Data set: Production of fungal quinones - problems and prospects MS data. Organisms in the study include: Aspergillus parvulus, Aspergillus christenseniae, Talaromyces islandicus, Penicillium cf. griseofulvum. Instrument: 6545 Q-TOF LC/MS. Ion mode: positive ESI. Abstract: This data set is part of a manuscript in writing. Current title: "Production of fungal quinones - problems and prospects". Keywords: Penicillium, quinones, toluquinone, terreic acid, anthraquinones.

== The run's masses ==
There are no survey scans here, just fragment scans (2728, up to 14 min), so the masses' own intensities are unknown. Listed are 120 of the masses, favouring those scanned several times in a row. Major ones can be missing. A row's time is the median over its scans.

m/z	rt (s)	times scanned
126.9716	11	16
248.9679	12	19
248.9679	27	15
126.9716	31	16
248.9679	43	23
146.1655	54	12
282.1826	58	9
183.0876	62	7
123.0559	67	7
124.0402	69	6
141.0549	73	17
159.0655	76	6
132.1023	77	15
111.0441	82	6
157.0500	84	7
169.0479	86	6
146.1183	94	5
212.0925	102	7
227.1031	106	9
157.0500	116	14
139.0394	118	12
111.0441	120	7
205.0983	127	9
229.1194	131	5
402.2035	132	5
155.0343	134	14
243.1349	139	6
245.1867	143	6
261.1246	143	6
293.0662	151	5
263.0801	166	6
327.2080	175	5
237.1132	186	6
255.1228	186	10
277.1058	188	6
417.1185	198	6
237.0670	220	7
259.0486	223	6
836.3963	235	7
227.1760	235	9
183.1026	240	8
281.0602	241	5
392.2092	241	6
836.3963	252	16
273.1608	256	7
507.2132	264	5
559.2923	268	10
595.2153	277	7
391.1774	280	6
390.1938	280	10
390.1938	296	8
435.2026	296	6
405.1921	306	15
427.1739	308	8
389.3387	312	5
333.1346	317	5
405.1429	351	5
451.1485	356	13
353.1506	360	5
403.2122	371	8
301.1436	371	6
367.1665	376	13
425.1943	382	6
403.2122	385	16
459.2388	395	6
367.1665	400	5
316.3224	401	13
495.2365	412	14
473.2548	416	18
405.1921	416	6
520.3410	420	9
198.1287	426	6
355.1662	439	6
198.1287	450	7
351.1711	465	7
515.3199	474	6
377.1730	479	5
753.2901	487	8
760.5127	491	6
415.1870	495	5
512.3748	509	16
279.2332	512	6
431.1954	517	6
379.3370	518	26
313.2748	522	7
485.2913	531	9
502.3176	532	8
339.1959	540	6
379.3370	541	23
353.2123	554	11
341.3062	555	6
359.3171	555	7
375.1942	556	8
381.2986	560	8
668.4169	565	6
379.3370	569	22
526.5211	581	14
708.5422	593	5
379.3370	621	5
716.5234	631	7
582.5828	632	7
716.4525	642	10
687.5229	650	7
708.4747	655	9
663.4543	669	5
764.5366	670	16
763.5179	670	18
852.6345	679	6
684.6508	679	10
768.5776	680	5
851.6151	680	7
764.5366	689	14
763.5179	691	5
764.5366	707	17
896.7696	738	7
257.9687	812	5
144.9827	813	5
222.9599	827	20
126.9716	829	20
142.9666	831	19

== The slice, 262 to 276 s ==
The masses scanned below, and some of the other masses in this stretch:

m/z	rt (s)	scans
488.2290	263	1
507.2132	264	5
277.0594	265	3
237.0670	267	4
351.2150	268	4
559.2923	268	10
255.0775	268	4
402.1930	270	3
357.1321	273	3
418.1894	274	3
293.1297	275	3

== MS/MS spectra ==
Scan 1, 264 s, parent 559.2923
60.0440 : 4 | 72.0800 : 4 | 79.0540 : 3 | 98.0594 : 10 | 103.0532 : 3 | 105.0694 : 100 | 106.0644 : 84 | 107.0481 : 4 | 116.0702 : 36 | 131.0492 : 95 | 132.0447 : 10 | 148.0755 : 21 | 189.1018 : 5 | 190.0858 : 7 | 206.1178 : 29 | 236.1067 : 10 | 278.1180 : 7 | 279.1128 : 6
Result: Best ion formula, uncertain: C32H39N4O5+.
Peak assignments: 279.1128: C17H15N2O2+; 278.1180: C18H16NO2+; 236.1067: C16H14NO+; 206.1178: C12H16NO2+; 190.0858: C11H12NO2+; 189.1018: C11H13N2O+; 148.0755: C9H10NO+; 132.0447: C8H6NO+; 131.0492: C9H7O+; 116.0702: C5H10NO2+; 107.0481: C7H7O+; 106.0644: C7H8N+; 105.0694: C8H9+; 98.0594: C5H8NO+

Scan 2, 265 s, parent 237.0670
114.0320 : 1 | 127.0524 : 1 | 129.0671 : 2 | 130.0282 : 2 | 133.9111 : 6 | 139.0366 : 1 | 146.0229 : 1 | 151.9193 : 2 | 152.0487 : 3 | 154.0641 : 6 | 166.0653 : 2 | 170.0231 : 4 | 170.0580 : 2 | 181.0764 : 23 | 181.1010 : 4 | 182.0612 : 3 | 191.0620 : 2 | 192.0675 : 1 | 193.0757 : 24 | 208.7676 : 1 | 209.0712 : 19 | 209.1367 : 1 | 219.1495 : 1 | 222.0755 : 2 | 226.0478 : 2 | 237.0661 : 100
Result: Likely formula C14H8N2O2 ([M+H]+, ion C14H9N2O2+).
Chance of each structure for C14H8N2O2 [M+H]+: O=c1oc2ccncc2c2c1[nH]c1ccccc12, p=0.17; O=c1oc2c(nc3ccccn32)c2ccccc12, p=0.04; Quinolactacide, O=C1c2c([nH]c3ccccc3c2=O)-c2cccn21, p=0.04; something else, p=0.75
Peak assignments: 237.0661: C14H9N2O2+ (precursor); 209.0712: C13H9N2O+ (CO lost); 193.0757: C13H9N2+ (CO2 lost); 181.0764: C12H9N2+ (C2O2 lost); 166.0653: C12H8N+ (C2HNO2 lost); 154.0641: C11H8N+ (C3HNO2 lost); 152.0487: C11H6N+ (C3H3NO2 lost)

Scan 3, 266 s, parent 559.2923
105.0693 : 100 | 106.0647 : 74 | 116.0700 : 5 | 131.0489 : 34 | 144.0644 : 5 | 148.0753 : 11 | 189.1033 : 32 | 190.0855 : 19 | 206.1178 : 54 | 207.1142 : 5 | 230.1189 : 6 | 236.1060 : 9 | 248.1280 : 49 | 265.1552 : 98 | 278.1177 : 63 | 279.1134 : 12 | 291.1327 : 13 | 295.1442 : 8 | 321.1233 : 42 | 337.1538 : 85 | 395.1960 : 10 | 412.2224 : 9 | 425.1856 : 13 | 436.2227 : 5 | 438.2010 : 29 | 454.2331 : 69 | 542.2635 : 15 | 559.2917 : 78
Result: Likely formula C32H38N4O5 ([M+H]+, ion C32H39N4O5+).
Chance of each structure for C32H38N4O5 [M+H]+: CC(C)C(NC(=O)CC(NC(=O)CC(NC(=O)CC(N)c1ccccc1)c1ccccc1)c1ccccc1)C(=O)O (in silico), p=0.20; something else, p=0.80
Peak assignments: 559.2917: C32H39N4O5+ (precursor); 542.2635: C32H36N3O5+ (NH3 lost); 438.2010: C24H28N3O5+; 425.1856: C27H25N2O3+; 412.2224: C23H30N3O4+; 395.1960: C23H27N2O4+; 337.1538: C20H21N2O3+; 321.1233: C19H17N2O3+; 295.1442: C18H19N2O2+; 291.1327: C15H19N2O4+; 279.1134: C17H15N2O2+; 278.1177: C18H16NO2+; 265.1552: C14H21N2O3+; 248.1280: C14H18NO3+; 236.1060: C16H14NO+; 206.1178: C12H16NO2+; 190.0855: C11H12NO2+; 148.0753: C9H10NO+; 144.0644: C6H10NO3+; 131.0489: C9H7O+; 116.0700: C5H10NO2+; 106.0647: C7H8N+; 105.0693: C8H9+

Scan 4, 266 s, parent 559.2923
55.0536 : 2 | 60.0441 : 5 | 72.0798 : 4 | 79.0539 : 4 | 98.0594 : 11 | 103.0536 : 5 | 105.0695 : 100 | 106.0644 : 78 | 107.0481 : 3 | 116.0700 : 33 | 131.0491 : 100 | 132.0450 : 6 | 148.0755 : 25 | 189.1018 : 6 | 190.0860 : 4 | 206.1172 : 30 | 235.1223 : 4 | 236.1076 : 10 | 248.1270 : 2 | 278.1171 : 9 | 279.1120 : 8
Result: Best ion formula, uncertain: C32H39N4O5+.
Peak assignments: 279.1120: C17H15N2O2+; 278.1171: C18H16NO2+; 236.1076: C16H14NO+; 206.1172: C12H16NO2+; 189.1018: C11H13N2O+; 148.0755: C9H10NO+; 132.0450: C8H6NO+; 131.0491: C9H7O+; 116.0700: C5H10NO2+; 106.0644: C7H8N+; 105.0695: C8H9+; 103.0536: C8H7+; 98.0594: C5H8NO+; 60.0441: C2H6NO+

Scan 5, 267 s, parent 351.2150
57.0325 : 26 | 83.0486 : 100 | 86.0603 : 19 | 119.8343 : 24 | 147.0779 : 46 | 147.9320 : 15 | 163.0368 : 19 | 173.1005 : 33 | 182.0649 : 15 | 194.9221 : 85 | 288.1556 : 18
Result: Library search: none. No confident formula. By mass alone: 86.0603 C4H8NO+, 57.0325 C3H5O+.

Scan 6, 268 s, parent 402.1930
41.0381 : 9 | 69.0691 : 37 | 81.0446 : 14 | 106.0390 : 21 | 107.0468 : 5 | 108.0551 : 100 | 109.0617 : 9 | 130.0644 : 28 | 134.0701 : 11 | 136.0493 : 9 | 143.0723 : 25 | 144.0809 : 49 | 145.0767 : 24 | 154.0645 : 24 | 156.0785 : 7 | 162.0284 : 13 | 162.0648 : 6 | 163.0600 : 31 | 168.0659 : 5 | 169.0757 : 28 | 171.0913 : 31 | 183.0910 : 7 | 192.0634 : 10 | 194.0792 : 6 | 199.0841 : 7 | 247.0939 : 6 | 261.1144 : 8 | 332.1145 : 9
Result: Best ion formula, uncertain: C23H24N5O2+.
Peak assignments: 332.1145: C18H14N5O2+ (C5H10 lost); 192.0634: C8H8N4O2+•; 183.0910: C12H11N2+; 171.0913: C11H11N2+; 169.0757: C11H9N2+; 163.0600: C7H7N4O+; 162.0648: C8H8N3O+; 162.0284: C7H4N3O2+; 154.0645: C11H8N+; 144.0809: C10H10N+; 143.0723: C10H9N+•; 136.0493: C6H6N3O+; 134.0701: C7H8N3+; 130.0644: C9H8N+; 108.0551: C5H6N3+; 106.0390: C5H4N3+; 81.0446: C4H5N2+; 69.0691: C5H9+; 41.0381: C3H5+

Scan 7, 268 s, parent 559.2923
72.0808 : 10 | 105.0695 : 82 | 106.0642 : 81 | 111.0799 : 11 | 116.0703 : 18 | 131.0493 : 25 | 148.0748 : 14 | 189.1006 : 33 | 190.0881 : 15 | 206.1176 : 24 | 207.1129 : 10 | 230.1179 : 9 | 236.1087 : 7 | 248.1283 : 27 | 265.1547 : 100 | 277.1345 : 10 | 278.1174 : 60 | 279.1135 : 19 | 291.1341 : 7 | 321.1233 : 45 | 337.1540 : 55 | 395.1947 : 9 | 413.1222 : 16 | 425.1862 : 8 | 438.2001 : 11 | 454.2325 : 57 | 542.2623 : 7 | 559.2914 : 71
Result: Likely formula C32H38N4O5 ([M+H]+, ion C32H39N4O5+).
Chance of each structure for C32H38N4O5 [M+H]+: CC(C)C(NC(=O)CC(NC(=O)CC(NC(=O)CC(N)c1ccccc1)c1ccccc1)c1ccccc1)C(=O)O (in silico), p=0.20; something else, p=0.80
Peak assignments: 559.2914: C32H39N4O5+ (precursor); 542.2623: C32H36N3O5+ (NH3 lost); 438.2001: C24H28N3O5+; 425.1862: C27H25N2O3+; 413.1222: C25H19NO5+•; 395.1947: C23H27N2O4+; 337.1540: C20H21N2O3+; 321.1233: C19H17N2O3+; 291.1341: C15H19N2O4+; 279.1135: C17H15N2O2+; 278.1174: C18H16NO2+; 277.1345: C18H17N2O+; 265.1547: C14H21N2O3+; 248.1283: C14H18NO3+; 230.1179: C14H16NO2+; 207.1129: C11H15N2O2+; 206.1176: C12H16NO2+; 189.1006: C11H13N2O+; 148.0748: C9H10NO+; 131.0493: C9H7O+; 116.0703: C5H10NO2+; 111.0799: C7H11O+; 106.0642: C7H8N+; 105.0695: C8H9+; 72.0808: C4H10N+

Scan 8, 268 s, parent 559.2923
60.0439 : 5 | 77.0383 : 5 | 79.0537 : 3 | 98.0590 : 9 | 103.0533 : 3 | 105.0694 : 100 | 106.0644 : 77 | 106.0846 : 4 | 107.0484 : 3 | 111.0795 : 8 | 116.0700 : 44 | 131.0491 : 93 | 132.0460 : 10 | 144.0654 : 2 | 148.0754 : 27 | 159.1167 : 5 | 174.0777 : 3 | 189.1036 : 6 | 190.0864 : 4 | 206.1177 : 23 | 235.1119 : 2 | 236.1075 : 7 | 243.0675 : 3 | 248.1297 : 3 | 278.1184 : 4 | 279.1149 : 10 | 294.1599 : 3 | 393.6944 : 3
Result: Best ion formula, uncertain: C32H39N4O5+.
Peak assignments: 279.1149: C22H15+; 236.1075: C16H14NO+; 206.1177: C12H16NO2+; 159.1167: C12H15+; 148.0754: C9H10NO+; 131.0491: C9H7O+; 116.0700: C5H10NO2+; 111.0795: C7H11O+; 106.0644: C7H8N+; 105.0694: C8H9+; 98.0590: C5H8NO+; 77.0383: C6H5+; 60.0439: C2H6NO+

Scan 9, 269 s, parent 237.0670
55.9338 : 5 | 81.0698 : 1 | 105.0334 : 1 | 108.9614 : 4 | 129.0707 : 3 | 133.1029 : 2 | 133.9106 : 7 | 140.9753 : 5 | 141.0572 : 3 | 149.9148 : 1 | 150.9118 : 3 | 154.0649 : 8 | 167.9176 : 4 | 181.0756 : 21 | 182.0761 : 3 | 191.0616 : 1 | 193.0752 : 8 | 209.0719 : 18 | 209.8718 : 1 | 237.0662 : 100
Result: The ion is C14H9N2O2+.

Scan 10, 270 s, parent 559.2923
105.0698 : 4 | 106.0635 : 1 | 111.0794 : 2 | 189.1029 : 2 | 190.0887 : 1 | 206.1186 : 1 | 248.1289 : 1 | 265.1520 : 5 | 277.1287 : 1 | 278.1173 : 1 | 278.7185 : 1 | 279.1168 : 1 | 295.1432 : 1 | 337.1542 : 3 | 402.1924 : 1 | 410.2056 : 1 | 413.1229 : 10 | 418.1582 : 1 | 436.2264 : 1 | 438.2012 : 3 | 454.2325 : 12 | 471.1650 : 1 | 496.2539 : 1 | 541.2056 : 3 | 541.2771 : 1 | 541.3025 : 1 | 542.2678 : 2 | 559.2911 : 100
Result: Likely formula C32H38N4O5 ([M+H]+, ion C32H39N4O5+). A better scan would help confirm this.
Chance of each structure for C32H38N4O5 [M+H]+: CC(C)C(NC(=O)CC(NC(=O)CC(NC(=O)CC(N)c1ccccc1)c1ccccc1)c1ccccc1)C(=O)O (in silico), p=0.16; something else, p=0.84
Peak assignments: 559.2911: C32H39N4O5+ (precursor); 541.2771: C32H37N4O4+ (H2O lost); 496.2539: C31H34N3O3+ (CH5NO2 lost); 438.2012: C24H28N3O5+; 436.2264: C30H30NO2+; 413.1229: C25H19NO5+•; 410.2056: C23H28N3O4+; 402.1924: C25H26N2O3+•; 337.1542: C20H21N2O3+; 295.1432: C18H19N2O2+; 279.1168: C22H15+; 278.1173: C18H16NO2+; 277.1287: C13H17N4O3+; 265.1520: C14H21N2O3+; 248.1289: C14H18NO3+; 189.1029: C11H13N2O+; 111.0794: C7H11O+; 106.0635: C7H8N+; 105.0698: C8H9+

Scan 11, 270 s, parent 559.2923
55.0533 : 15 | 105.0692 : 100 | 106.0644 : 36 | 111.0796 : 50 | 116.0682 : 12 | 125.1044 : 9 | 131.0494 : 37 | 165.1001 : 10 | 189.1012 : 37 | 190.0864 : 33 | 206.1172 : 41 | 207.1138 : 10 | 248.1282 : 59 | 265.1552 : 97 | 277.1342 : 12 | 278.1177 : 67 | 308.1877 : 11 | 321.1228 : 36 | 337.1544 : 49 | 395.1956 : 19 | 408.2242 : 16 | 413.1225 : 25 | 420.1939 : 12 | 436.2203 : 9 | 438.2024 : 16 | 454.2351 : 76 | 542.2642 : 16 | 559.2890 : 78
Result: Likely formula C32H38N4O5 ([M+H]+, ion C32H39N4O5+).
Chance of each structure for C32H38N4O5 [M+H]+: CC(C)C(NC(=O)CC(NC(=O)CC(NC(=O)CC(N)c1ccccc1)c1ccccc1)c1ccccc1)C(=O)O (in silico), p=0.20; something else, p=0.80
Peak assignments: 559.2890: C32H39N4O5+ (precursor); 542.2642: C32H36N3O5+ (NH3 lost); 436.2203: C25H30N3O4+; 420.1939: C29H26NO2+; 413.1225: C25H19NO5+•; 408.2242: C24H30N3O3+; 395.1956: C23H27N2O4+; 337.1544: C20H21N2O3+; 321.1228: C19H17N2O3+; 308.1877: C20H24N2O+•; 278.1177: C18H16NO2+; 277.1342: C18H17N2O+; 265.1552: C14H21N2O3+; 248.1282: C14H18NO3+; 206.1172: C12H16NO2+; 190.0864: C11H12NO2+; 189.1012: C11H13N2O+; 131.0494: C9H7O+; 111.0796: C7H11O+; 106.0644: C7H8N+; 105.0692: C8H9+; 55.0533: C4H7+

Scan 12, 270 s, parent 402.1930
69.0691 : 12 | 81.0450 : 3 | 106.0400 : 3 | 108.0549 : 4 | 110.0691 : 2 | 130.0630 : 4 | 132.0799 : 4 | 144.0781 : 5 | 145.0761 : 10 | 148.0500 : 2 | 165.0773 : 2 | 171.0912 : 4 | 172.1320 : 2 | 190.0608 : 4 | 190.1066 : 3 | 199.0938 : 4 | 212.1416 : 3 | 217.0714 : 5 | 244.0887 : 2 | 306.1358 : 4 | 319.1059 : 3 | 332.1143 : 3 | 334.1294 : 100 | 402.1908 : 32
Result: Likely formula C23H23N5O2 ([M+H]+, ion C23H24N5O2+). A better scan would help confirm this.
Peak assignments: 402.1908: C23H24N5O2+ (precursor); 334.1294: C18H16N5O2+ (C5H8 lost); 217.0714: C10H9N4O2+; 145.0761: C9H9N2+; 69.0691: C5H9+

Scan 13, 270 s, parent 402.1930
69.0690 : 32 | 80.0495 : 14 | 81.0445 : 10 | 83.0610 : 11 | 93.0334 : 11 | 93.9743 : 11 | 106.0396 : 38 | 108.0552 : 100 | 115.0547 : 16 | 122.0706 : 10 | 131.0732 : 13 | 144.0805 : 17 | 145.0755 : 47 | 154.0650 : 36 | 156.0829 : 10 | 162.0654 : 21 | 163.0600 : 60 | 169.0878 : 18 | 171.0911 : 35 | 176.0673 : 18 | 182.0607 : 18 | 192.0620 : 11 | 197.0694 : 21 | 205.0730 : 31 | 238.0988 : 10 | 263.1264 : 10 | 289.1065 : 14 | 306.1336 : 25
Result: Likely formula C23H23N5O2 ([M+H]+, ion C23H24N5O2+). A better scan would help confirm this.
Peak assignments: 306.1336: C17H16N5O+ (C6H8O lost); 289.1065: C17H13N4O+; 263.1264: C16H15N4+; 238.0988: C16H14O2+•; 197.0694: C12H9N2O+; 176.0673: C8H8N4O+•; 171.0911: C11H11N2+; 169.0878: C12H11N+•; 163.0600: C7H7N4O+; 162.0654: C8H8N3O+; 154.0650: C11H8N+; 145.0755: C9H9N2+; 144.0805: C10H10N+; 131.0732: C9H9N+•; 122.0706: C6H8N3+; 115.0547: C9H7+; 108.0552: C5H6N3+; 106.0396: C5H4N3+; 93.0334: C6H5O+; 83.0610: C4H7N2+; 81.0445: C4H5N2+; 80.0495: C5H6N+; 69.0690: C5H9+

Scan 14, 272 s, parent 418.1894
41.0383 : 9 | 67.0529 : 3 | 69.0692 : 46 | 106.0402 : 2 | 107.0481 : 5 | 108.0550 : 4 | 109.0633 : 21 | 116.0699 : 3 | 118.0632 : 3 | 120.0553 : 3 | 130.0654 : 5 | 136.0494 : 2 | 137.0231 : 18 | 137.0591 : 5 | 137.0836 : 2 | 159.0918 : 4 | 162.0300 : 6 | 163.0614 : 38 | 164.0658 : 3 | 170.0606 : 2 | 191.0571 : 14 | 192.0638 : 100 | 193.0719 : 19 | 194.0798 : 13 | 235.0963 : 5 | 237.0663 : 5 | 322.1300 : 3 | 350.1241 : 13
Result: [M+H]+ of C23H23N5O3, probably C=CC(C)(C)C12CC3C(=O)NC(=Cc4c[nH]cn4)C(=O)N3C1N(C=O)c1ccccc12. Likely class: Indoles and derivatives.
Chance of each structure for C23H23N5O3 [M+H]+: C=CC(C)(C)C12CC3C(=O)NC(=Cc4c[nH]cn4)C(=O)N3C1N(C=O)c1ccccc12, p=0.74; something else, p=0.26
Peak assignments: 350.1241: C18H16N5O3+ (C5H8 lost); 237.0663: C14H9N2O2+; 235.0963: C14H11N4+; 194.0798: C10H12NO3+; 193.0719: C8H9N4O2+; 192.0638: C10H10NO3+; 191.0571: C10H9NO3+•; 163.0614: C7H7N4O+; 162.0300: C7H4N3O2+; 159.0918: C10H11N2+; 137.0591: C8H9O2+; 137.0231: C7H5O3+; 130.0654: C9H8N+; 107.0481: C7H7O+; 69.0692: C5H9+; 41.0383: C3H5+

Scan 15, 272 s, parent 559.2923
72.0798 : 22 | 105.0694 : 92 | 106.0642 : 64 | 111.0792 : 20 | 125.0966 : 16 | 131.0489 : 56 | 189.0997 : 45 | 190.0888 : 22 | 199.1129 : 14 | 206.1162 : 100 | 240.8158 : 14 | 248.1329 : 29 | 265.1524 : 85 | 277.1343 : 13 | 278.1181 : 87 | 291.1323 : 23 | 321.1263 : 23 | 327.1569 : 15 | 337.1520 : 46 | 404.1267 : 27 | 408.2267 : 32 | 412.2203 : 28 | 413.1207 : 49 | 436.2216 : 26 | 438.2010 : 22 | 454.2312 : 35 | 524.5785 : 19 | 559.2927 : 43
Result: Likely formula C32H38N4O5 ([M+H]+, ion C32H39N4O5+).
Chance of each structure for C32H38N4O5 [M+H]+: CC(C)C(NC(=O)CC(NC(=O)CC(NC(=O)CC(N)c1ccccc1)c1ccccc1)c1ccccc1)C(=O)O (in silico), p=0.20; something else, p=0.80
Peak assignments: 559.2927: C32H39N4O5+ (precursor); 454.2312: C25H32N3O5+; 438.2010: C24H28N3O5+; 436.2216: C25H30N3O4+; 412.2203: C23H30N3O4+; 408.2267: C24H30N3O3+; 337.1520: C20H21N2O3+; 321.1263: C24H17O+; 291.1323: C15H19N2O4+; 278.1181: C18H16NO2+; 277.1343: C18H17N2O+; 265.1524: C14H21N2O3+; 206.1162: C12H16NO2+; 131.0489: C9H7O+; 125.0966: C8H13O+; 111.0792: C7H11O+; 106.0642: C7H8N+; 105.0694: C8H9+; 72.0798: C4H10N+

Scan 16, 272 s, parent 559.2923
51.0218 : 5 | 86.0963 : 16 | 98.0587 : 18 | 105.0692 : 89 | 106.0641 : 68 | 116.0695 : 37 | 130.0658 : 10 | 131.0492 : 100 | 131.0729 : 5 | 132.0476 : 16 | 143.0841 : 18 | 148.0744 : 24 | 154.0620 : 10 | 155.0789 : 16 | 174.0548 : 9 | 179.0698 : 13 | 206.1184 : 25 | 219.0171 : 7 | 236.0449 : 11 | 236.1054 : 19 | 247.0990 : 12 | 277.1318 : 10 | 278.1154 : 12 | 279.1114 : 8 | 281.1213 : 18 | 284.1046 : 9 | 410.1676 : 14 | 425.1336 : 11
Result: Best ion formula, uncertain: C32H39N4O5+.
Chance of each structure for C32H38N4O5 [M+H]+: CC(C)C(NC(=O)CC(NC(=O)CC(NC(=O)CC(N)c1ccccc1)c1ccccc1)c1ccccc1)C(=O)O (in silico), p=0.11; something else, p=0.89
Peak assignments: 410.1676: C22H24N3O5+; 281.1213: C12H17N4O4+; 279.1114: C17H15N2O2+; 278.1154: C18H16NO2+; 277.1318: C18H17N2O+; 247.0990: C17H13NO+•; 236.1054: C16H14NO+; 179.0698: C10H11O3+; 174.0548: C10H8NO2+; 154.0620: C8H10O3+•; 148.0744: C9H10NO+; 143.0841: C11H11+; 131.0492: C9H7O+; 116.0695: C5H10NO2+; 106.0641: C7H8N+; 105.0692: C8H9+; 98.0587: C5H8NO+; 86.0963: C5H12N+; 51.0218: C4H3+

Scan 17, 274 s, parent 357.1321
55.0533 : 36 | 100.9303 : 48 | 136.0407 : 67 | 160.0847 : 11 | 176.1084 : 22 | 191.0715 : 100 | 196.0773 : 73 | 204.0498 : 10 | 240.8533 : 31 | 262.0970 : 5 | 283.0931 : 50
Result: Best ion formula, uncertain: C18H22NaO6+. Another ion of the same compound would help confirm this. Some main peaks are unassigned, so the spectrum may be mixed.

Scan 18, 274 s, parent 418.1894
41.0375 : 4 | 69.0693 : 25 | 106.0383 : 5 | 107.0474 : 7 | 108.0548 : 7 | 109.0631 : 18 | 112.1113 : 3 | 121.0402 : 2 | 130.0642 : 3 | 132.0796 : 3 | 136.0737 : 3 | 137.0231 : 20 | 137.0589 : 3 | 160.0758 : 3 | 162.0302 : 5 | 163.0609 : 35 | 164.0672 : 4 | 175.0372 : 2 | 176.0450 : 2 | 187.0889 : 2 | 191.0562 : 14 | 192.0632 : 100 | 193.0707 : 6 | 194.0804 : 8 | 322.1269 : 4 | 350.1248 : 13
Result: [M+H]+ of C23H23N5O3, probably C=CC(C)(C)C12CC3C(=O)NC(=Cc4c[nH]cn4)C(=O)N3C1N(C=O)c1ccccc12. Likely class: Indoles and derivatives.
Chance of each structure for C23H23N5O3 [M+H]+: C=CC(C)(C)C12CC3C(=O)NC(=Cc4c[nH]cn4)C(=O)N3C1N(C=O)c1ccccc12, p=0.74; something else, p=0.26
Peak assignments: 350.1248: C18H16N5O3+ (C5H8 lost); 194.0804: C10H12NO3+; 193.0707: C8H9N4O2+; 192.0632: C8H8N4O2+•; 191.0562: C8H7N4O2+; 163.0609: C7H7N4O+; 137.0231: C7H5O3+; 109.0631: C5H7N3+•; 108.0548: C5H6N3+; 69.0693: C5H9+; 41.0375: C3H5+

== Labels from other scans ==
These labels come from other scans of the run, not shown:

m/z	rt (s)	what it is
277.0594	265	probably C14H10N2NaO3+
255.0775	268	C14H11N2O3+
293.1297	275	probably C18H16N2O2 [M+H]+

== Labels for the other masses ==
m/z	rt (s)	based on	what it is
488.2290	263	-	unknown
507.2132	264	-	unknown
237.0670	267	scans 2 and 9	probably C14H8N2O2 [M+H]+
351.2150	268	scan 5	unknown
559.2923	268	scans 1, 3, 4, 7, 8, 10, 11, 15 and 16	probably C32H38N4O5 [M+H]+
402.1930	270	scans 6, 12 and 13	probably C23H23N5O2 [M+H]+
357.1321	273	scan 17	tentatively C18H22NaO6+ (the spectrum may be mixed)
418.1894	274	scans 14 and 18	likely C=CC(C)(C)C12CC3C(=O)NC(=Cc4c[nH]cn4)C(=O)N3C1N(C=O)c1ccccc12, C23H23N5O3 [M+H]+